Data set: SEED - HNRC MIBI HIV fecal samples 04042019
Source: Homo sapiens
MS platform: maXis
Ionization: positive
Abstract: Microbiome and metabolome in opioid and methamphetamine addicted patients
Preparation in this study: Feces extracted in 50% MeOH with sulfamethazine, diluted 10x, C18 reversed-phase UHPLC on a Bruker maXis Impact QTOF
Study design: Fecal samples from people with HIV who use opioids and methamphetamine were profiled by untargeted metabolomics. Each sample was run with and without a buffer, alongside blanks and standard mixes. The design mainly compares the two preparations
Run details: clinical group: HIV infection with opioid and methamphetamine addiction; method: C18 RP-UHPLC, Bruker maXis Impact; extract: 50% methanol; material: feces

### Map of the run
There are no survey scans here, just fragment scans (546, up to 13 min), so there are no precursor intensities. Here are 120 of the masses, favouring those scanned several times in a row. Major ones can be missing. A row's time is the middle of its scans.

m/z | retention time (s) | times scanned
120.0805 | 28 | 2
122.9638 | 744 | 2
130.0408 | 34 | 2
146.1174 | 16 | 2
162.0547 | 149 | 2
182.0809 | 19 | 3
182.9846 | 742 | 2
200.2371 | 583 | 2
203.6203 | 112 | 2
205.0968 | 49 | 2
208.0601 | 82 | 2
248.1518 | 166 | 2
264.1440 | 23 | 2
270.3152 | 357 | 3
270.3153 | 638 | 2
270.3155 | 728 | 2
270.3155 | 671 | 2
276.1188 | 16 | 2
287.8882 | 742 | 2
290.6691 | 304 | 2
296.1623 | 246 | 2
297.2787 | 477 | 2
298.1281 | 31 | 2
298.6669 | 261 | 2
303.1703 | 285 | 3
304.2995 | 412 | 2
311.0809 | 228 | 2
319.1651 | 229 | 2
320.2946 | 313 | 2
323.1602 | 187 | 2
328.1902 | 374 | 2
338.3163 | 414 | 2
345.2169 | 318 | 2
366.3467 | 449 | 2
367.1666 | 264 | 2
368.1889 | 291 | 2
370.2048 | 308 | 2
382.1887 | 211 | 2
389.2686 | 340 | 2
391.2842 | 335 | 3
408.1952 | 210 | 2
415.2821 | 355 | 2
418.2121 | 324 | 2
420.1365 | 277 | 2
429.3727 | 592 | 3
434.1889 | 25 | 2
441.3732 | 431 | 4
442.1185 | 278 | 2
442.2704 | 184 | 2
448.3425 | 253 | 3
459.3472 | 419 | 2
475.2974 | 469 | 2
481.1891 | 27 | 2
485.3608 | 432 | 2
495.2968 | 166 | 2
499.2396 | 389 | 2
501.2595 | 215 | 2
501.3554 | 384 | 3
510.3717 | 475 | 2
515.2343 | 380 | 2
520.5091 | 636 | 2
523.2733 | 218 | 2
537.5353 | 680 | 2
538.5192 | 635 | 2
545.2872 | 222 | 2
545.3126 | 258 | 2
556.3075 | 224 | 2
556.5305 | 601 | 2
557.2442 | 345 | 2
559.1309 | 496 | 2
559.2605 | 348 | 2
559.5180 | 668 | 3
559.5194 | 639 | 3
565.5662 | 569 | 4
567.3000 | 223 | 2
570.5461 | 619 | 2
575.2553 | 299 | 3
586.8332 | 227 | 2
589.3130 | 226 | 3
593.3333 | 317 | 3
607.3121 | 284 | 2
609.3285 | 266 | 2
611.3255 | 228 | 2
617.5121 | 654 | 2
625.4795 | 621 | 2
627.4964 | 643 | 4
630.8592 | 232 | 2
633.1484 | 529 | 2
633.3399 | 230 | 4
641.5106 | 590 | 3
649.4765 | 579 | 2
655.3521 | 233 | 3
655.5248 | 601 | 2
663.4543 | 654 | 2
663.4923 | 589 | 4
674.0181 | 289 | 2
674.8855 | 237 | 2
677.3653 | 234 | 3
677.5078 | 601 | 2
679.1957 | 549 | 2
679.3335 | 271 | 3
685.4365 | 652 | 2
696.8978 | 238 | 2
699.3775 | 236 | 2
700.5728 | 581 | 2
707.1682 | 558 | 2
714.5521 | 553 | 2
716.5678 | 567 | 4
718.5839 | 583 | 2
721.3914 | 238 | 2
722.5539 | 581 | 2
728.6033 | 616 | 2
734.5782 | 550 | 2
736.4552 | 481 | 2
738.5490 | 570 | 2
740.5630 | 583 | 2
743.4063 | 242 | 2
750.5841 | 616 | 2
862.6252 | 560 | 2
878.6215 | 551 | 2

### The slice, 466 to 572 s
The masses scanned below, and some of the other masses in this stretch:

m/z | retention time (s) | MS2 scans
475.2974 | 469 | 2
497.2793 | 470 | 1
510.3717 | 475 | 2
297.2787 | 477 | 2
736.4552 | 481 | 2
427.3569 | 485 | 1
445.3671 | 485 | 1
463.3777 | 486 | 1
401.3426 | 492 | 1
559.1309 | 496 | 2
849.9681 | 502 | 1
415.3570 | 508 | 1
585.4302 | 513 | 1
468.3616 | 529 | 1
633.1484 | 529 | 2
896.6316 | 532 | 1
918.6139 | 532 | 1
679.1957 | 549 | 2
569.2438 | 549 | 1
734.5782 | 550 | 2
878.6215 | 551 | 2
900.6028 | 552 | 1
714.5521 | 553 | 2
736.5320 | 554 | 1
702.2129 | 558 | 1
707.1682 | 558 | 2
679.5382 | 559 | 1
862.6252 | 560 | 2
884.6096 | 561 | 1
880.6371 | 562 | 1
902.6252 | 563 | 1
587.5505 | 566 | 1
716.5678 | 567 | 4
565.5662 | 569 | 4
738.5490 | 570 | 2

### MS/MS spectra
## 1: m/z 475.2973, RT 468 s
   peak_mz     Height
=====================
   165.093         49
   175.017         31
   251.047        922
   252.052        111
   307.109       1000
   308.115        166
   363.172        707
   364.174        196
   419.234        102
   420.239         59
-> C28H44O4P+; most likely C28H43O4P as [M+H]+. No structure assigned. Class: Organic phosphoric acids and derivatives.
Annotated peaks: 251.047 C12H12O4P+; 307.109 C16H20O4P+; 363.172 C20H28O4P+; 419.234 C24H36O4P+ (loss of C4H8)

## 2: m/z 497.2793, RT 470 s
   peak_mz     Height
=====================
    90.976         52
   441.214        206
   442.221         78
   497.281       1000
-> Comes out with scan 1, and the two masses fit one molecule, C28H43O4P, as [M+H]+ there and [M+Na]+ here. The ion is then C28H43NaO4P+.

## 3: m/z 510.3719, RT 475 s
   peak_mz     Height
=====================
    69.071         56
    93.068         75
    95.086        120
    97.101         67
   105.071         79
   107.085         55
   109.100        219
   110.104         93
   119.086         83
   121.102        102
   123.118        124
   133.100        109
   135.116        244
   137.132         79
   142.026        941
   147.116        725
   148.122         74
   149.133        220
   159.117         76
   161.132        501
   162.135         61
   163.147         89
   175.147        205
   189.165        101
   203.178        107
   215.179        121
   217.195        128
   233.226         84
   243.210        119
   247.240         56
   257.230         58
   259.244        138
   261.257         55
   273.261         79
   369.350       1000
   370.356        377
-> C29H53NO4P+; most likely C29H52NO4P as [M+H]+. No structure assigned.
Annotated peaks: 69.071 C5H9+; 95.086 C7H11+; 97.101 C7H13+; 107.085 C8H11+; 109.100 C8H13+; 119.086 C9H11+; 121.102 C9H13+; 123.118 C9H15+; 135.116 C10H15+; 137.132 C10H17+; 142.026 C2H9NO4P+; 147.116 C11H15+; 149.133 C11H17+; 159.117 C12H15+; 161.132 C12H17+; 163.147 C12H19+; 175.147 C13H19+; 215.179 C16H23+; 217.195 C16H25+; 233.226 C17H29+; 243.210 C18H27+; 261.257 C19H33+; 369.350 C27H45+
Possible structures for C29H52NO4P [M+H]+ (probability): CC(C)CCCC(C)C1CCC2C3CC=C4CC(OP(=O)(O)OCCN)CCC4(C)C3CCC12C (0.22); CC(C)CCCC(C)C1CCC2C3CC=C4CC(NCCOP(=O)(O)O)CCC4(C)C3CCC12C (in silico) (0.04); something else (0.74)

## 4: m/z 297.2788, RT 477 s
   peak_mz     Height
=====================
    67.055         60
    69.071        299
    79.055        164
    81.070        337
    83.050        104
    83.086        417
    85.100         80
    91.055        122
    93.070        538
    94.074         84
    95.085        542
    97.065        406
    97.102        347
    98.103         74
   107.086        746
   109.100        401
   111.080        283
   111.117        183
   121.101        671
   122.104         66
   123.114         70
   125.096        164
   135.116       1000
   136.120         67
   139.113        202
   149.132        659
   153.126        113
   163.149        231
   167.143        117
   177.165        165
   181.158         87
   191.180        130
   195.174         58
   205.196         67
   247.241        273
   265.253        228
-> C19H37O2+; most likely C19H36O2 as [M+H]+. No structure assigned. Class: Fatty Acyls.
Annotated peaks: 67.055 C5H7+; 79.055 C6H7+; 81.070 C6H9+; 83.050 C5H7O+; 83.086 C6H11+; 91.055 C7H7+; 93.070 C7H9+; 95.085 C7H11+; 97.065 C6H9O+; 97.102 C7H13+; 107.086 C8H11+; 109.100 C8H13+; 111.080 C7H11O+; 111.117 C8H15+; 121.101 C9H13+; 125.096 C8H13O+; 135.116 C10H15+; 149.132 C11H17+; 163.149 C12H19+; 167.143 C11H19O+; 181.158 C12H21O+; 195.174 C13H23O+; 247.241 C18H31+; 265.253 C18H33O+ (loss of CH4O)

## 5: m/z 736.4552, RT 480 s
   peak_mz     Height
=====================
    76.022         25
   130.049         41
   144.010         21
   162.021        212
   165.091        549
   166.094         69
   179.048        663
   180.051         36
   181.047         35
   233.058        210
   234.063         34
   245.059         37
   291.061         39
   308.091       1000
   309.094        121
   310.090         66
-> Ion formula C39H66N3O8S+; adduct and structure open.
Annotated peaks: 130.049 C5H8NO3+; 162.021 C5H8NO3S+; 165.091 C10H13O2+; 310.090 C18H16NO2S+

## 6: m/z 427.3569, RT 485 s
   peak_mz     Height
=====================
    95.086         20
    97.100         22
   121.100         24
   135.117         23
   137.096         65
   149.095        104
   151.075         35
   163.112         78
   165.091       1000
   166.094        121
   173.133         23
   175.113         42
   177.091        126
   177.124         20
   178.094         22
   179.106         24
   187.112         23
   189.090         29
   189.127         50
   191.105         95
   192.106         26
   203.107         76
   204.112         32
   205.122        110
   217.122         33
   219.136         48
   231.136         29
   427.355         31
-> Ion formula C29H47O2+; adduct and structure open.
Annotated peaks: 137.096 C9H13O+; 149.095 C10H13O+; 163.112 C11H15O+; 165.091 C10H13O2+; 177.091 C11H13O2+; 189.127 C13H17O+; 203.107 C13H15O2+; 205.122 C13H17O2+; 427.355 precursor
Possible structures for C29H46O2 [M+H]+ (probability): CC(C)=CCCC(C)=CCCC(C)CCCC1(C)CCc2c(C)c(O)c(C)c(C)c2O1 (0.48); something else (0.52)

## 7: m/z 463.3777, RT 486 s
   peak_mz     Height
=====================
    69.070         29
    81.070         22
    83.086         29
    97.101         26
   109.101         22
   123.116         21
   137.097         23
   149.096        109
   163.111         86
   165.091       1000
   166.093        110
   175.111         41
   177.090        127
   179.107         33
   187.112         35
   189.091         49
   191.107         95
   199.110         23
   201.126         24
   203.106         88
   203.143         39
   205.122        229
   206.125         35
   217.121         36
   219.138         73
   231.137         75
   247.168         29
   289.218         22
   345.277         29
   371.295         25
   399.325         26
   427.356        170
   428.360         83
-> C29H51O4+; most likely C29H50O4 as [M+H]+. No structure assigned.
Annotated peaks: 149.096 C10H13O+; 163.111 C11H15O+; 165.091 C10H13O2+; 175.111 C12H15O+; 177.090 C11H13O2+; 189.091 C12H13O2+; 191.107 C12H15O2+; 203.106 C13H15O2+; 205.122 C13H17O2+; 219.138 C14H19O2+; 231.137 C15H19O2+; 427.356 C29H47O2+ (loss of 2 H2O)
Possible structures for C29H50O4 [M+H]+ (probability): Cc1c(C)c2c(c(C)c1O)CCC(C)(CCCC(C)CCCC(C)(O)CCCC(C)(C)O)O2 (0.22); Cc1c(C)c2c(c(C)c1O)CCC(C)(CCCC(C)CC(O)CC(C)CCCC(C)(C)O)O2 (0.05); CC1=C(C)C(=O)C(CCC(C)(O)CCCC(C)CCCC(C)CCCC(C)CO)=C(C)C1=O (0.04); something else (0.69)

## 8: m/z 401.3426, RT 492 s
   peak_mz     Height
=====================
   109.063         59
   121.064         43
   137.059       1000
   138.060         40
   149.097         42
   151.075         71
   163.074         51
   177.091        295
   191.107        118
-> Ion formula C27H45O2+; adduct and structure open.
Annotated peaks: 121.064 C8H9O+; 137.059 C8H9O2+; 149.097 C10H13O+; 151.075 C9H11O2+; 163.074 C10H11O2+; 177.091 C11H13O2+; 191.107 C12H15O2+

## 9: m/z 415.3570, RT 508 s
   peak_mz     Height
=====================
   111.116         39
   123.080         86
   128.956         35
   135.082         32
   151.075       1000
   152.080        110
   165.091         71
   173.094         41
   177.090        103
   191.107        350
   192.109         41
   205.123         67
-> C28H47O2+; most likely C28H46O2 as [M+H]+. No structure assigned.
Annotated peaks: 123.080 C8H11O+; 151.075 C9H11O2+; 165.091 C10H13O2+; 191.107 C12H15O2+; 205.123 C13H17O2+
Possible structures for C28H46O2 [M+H]+ (probability): CC(C)=CCCC(C)CCCC(C)CCCC1(C)CCc2cc(O)c(C)c(C)c2O1 (0.28); CC(C)=CCCC(C)CCCC(C)CCCC1(C)CCc2c(C)c(O)cc(C)c2O1 (0.13); something else (0.59)

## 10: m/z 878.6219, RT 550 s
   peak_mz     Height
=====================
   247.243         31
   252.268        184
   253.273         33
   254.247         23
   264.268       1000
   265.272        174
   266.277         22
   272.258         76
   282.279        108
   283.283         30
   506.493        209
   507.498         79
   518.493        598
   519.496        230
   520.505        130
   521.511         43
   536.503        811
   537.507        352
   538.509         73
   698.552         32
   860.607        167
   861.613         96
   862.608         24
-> Tentatively the lipid Hex2Cer 34:1;O3 (C46H87NO14, [M+H]+).
Annotated peaks: 252.268 C17H34N+; 264.268 C18H34N+; 272.258 C16H34NO2+; 282.279 C18H36NO+; 506.493 C33H64NO2+; 518.493 C34H64NO2+; 536.503 C34H66NO3+; 860.607 C46H86NO13+ (loss of H2O)

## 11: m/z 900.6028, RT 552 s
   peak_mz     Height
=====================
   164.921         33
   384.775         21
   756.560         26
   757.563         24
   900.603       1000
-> Appears at about the same time as scan 10, and together they fit one molecule, C46H87NO14, as [M+H]+ there and [M+Na]+ here. So this ion is probably C46H87NNaO14+.

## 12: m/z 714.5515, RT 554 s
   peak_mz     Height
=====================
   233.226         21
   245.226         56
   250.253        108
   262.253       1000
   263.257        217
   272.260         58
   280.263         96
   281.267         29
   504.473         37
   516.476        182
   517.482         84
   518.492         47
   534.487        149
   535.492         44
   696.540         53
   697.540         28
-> Tentatively the lipid HexCer 34:2;O3 (C40H75NO9, [M+H]+).
Annotated peaks: 245.226 C18H29+; 250.253 C17H32N+; 262.253 C18H32N+; 280.263 C18H34NO+; 516.476 C34H62NO2+; 518.492 C34H64NO2+; 534.487 C34H64NO3+; 696.540 C40H74NO8+ (loss of H2O)

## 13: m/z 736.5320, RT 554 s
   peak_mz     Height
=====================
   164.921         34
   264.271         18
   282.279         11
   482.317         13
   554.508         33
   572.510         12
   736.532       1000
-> Appears at about the same time as scan 12, and the two masses fit one molecule, C40H75NO9, as [M+H]+ there and [M+Na]+ here. The ion is then C40H75NNaO9+.

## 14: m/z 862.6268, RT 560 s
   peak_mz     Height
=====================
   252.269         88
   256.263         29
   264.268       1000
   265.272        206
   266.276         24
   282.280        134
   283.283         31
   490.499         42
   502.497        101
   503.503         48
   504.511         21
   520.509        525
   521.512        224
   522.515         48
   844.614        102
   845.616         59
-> [M+H]+ of Hex2Cer 18:1;O2/16:0, C46H87NO13; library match, given at the level the spectrum supports.
Annotated peaks: 252.269 C17H34N+; 256.263 C16H34NO+; 264.268 C18H34N+; 502.497 C34H64NO+; 520.509 C34H66NO2+; 844.614 C46H86NO12+ (loss of H2O)

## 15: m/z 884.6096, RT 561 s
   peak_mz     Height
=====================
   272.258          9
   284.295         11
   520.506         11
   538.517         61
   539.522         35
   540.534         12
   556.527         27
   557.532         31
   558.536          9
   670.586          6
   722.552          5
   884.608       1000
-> Elutes with scan 14, and the two masses fit one molecule, C46H87NO13, as [M+H]+ there and [M+Na]+ here. Tentatively the lipid Hex2Cer 34:1;O2 (C46H87NO13, [M+Na]+). Another ion of the same compound would help confirm this.
Annotated peaks: 272.258 C16H34NO2+; 284.295 C18H38NO+; 520.506 C32H67NNaO2+; 538.517 C34H68NO3+; 540.534 C34H70NO3+; 722.552 C40H77NNaO8+; 884.608 precursor

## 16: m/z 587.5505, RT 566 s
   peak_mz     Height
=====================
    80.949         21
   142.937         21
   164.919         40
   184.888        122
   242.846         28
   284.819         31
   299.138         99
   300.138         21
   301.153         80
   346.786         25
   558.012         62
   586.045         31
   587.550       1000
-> Ion formula C36H72N2NaO2+; adduct and structure open. Another ion of the same compound would help confirm this.

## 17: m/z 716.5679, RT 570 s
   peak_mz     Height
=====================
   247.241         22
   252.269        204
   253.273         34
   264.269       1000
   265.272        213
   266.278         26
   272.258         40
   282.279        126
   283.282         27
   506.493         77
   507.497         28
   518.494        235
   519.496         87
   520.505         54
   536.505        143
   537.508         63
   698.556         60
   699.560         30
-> C40H78NO9+; most likely C40H77NO9 as [M+H]+. No structure assigned.
Annotated peaks: 252.269 C17H34N+; 264.269 C18H34N+; 272.258 C16H34NO2+; 282.279 C18H36NO+; 506.493 C33H64NO2+; 518.494 C34H64NO2+; 536.505 C34H66NO3+; 698.556 C40H76NO8+ (loss of H2O)

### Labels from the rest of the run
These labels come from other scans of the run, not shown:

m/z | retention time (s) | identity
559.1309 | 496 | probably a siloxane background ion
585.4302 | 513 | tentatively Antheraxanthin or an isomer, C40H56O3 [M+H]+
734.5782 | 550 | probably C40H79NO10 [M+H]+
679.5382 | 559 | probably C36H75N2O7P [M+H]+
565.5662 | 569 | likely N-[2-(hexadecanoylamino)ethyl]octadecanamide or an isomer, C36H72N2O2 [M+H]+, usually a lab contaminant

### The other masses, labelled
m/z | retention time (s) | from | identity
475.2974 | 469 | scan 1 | probably C28H43O4P [M+H]+
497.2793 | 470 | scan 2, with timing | probably [M+Na]+ of the molecule that gives 475.2974 (C28H43O4P)
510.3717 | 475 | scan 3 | probably C29H52NO4P [M+H]+
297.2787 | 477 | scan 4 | probably C19H36O2 [M+H]+
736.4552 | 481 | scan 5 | C39H66N3O8S+
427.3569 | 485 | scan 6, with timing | probably [M+H-2H2O]+ of the molecule that gives 463.3777 (C29H50O4)
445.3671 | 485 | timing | probably [M+H-H2O]+ of the molecule that gives 463.3777 (C29H50O4)
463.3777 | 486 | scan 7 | probably C29H50O4 [M+H]+
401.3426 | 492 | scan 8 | C27H45O2+
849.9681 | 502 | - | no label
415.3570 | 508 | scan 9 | probably C28H46O2 [M+H]+
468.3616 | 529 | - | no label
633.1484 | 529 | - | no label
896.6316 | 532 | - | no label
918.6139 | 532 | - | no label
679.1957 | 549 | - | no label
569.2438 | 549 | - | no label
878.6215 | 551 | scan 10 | tentatively Hex2Cer 34:1;O3, C46H87NO14 [M+H]+
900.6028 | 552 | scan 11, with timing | probably [M+Na]+ of the molecule that gives 878.6215 (tentatively Hex2Cer 34:1;O3)
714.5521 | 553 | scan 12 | tentatively HexCer 34:2;O3, C40H75NO9 [M+H]+
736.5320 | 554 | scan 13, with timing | probably [M+Na]+ of the molecule that gives 714.5521 (tentatively HexCer 34:2;O3)
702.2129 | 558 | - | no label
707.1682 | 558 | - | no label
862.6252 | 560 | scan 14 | putatively Hex2Cer 18:1;O2/16:0, C46H87NO13 [M+H]+
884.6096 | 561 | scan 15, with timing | probably [M+Na]+ of the molecule that gives 862.6252 (putatively Hex2Cer 18:1;O2/16:0)
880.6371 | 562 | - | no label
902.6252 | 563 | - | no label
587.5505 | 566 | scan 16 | probably C36H72N2NaO2+
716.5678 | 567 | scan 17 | probably C40H77NO9 [M+H]+
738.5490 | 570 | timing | probably [M+Na]+ of the molecule that gives 716.5678 (C40H77NO9)

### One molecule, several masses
- At 469 s, 2 masses probably come from one molecule, C28H43O4P: 475.2974 [M+H]+ and 497.2793 [M+Na]+.
- At 486 s, 3 masses probably come from one molecule, C29H50O4: 463.3777 [M+H]+, 445.3671 [M+H-H2O]+ and 427.3569 [M+H-2H2O]+.
- At 551 s, 2 masses probably come from one molecule, tentatively Hex2Cer 34:1;O3 (C46H87NO14): 878.6215 [M+H]+ and 900.6028 [M+Na]+.
- At 553 s, 2 masses probably come from one molecule, tentatively HexCer 34:2;O3 (C40H75NO9): 714.5521 [M+H]+ and 736.5320 [M+Na]+.
- At 560 s, 2 masses probably come from one molecule, putatively Hex2Cer 18:1;O2/16:0 (C46H87NO13): 862.6252 [M+H]+ and 884.6096 [M+Na]+.
- At 567 s, 2 masses probably come from one molecule, C40H77NO9: 716.5678 [M+H]+ and 738.5490 [M+Na]+.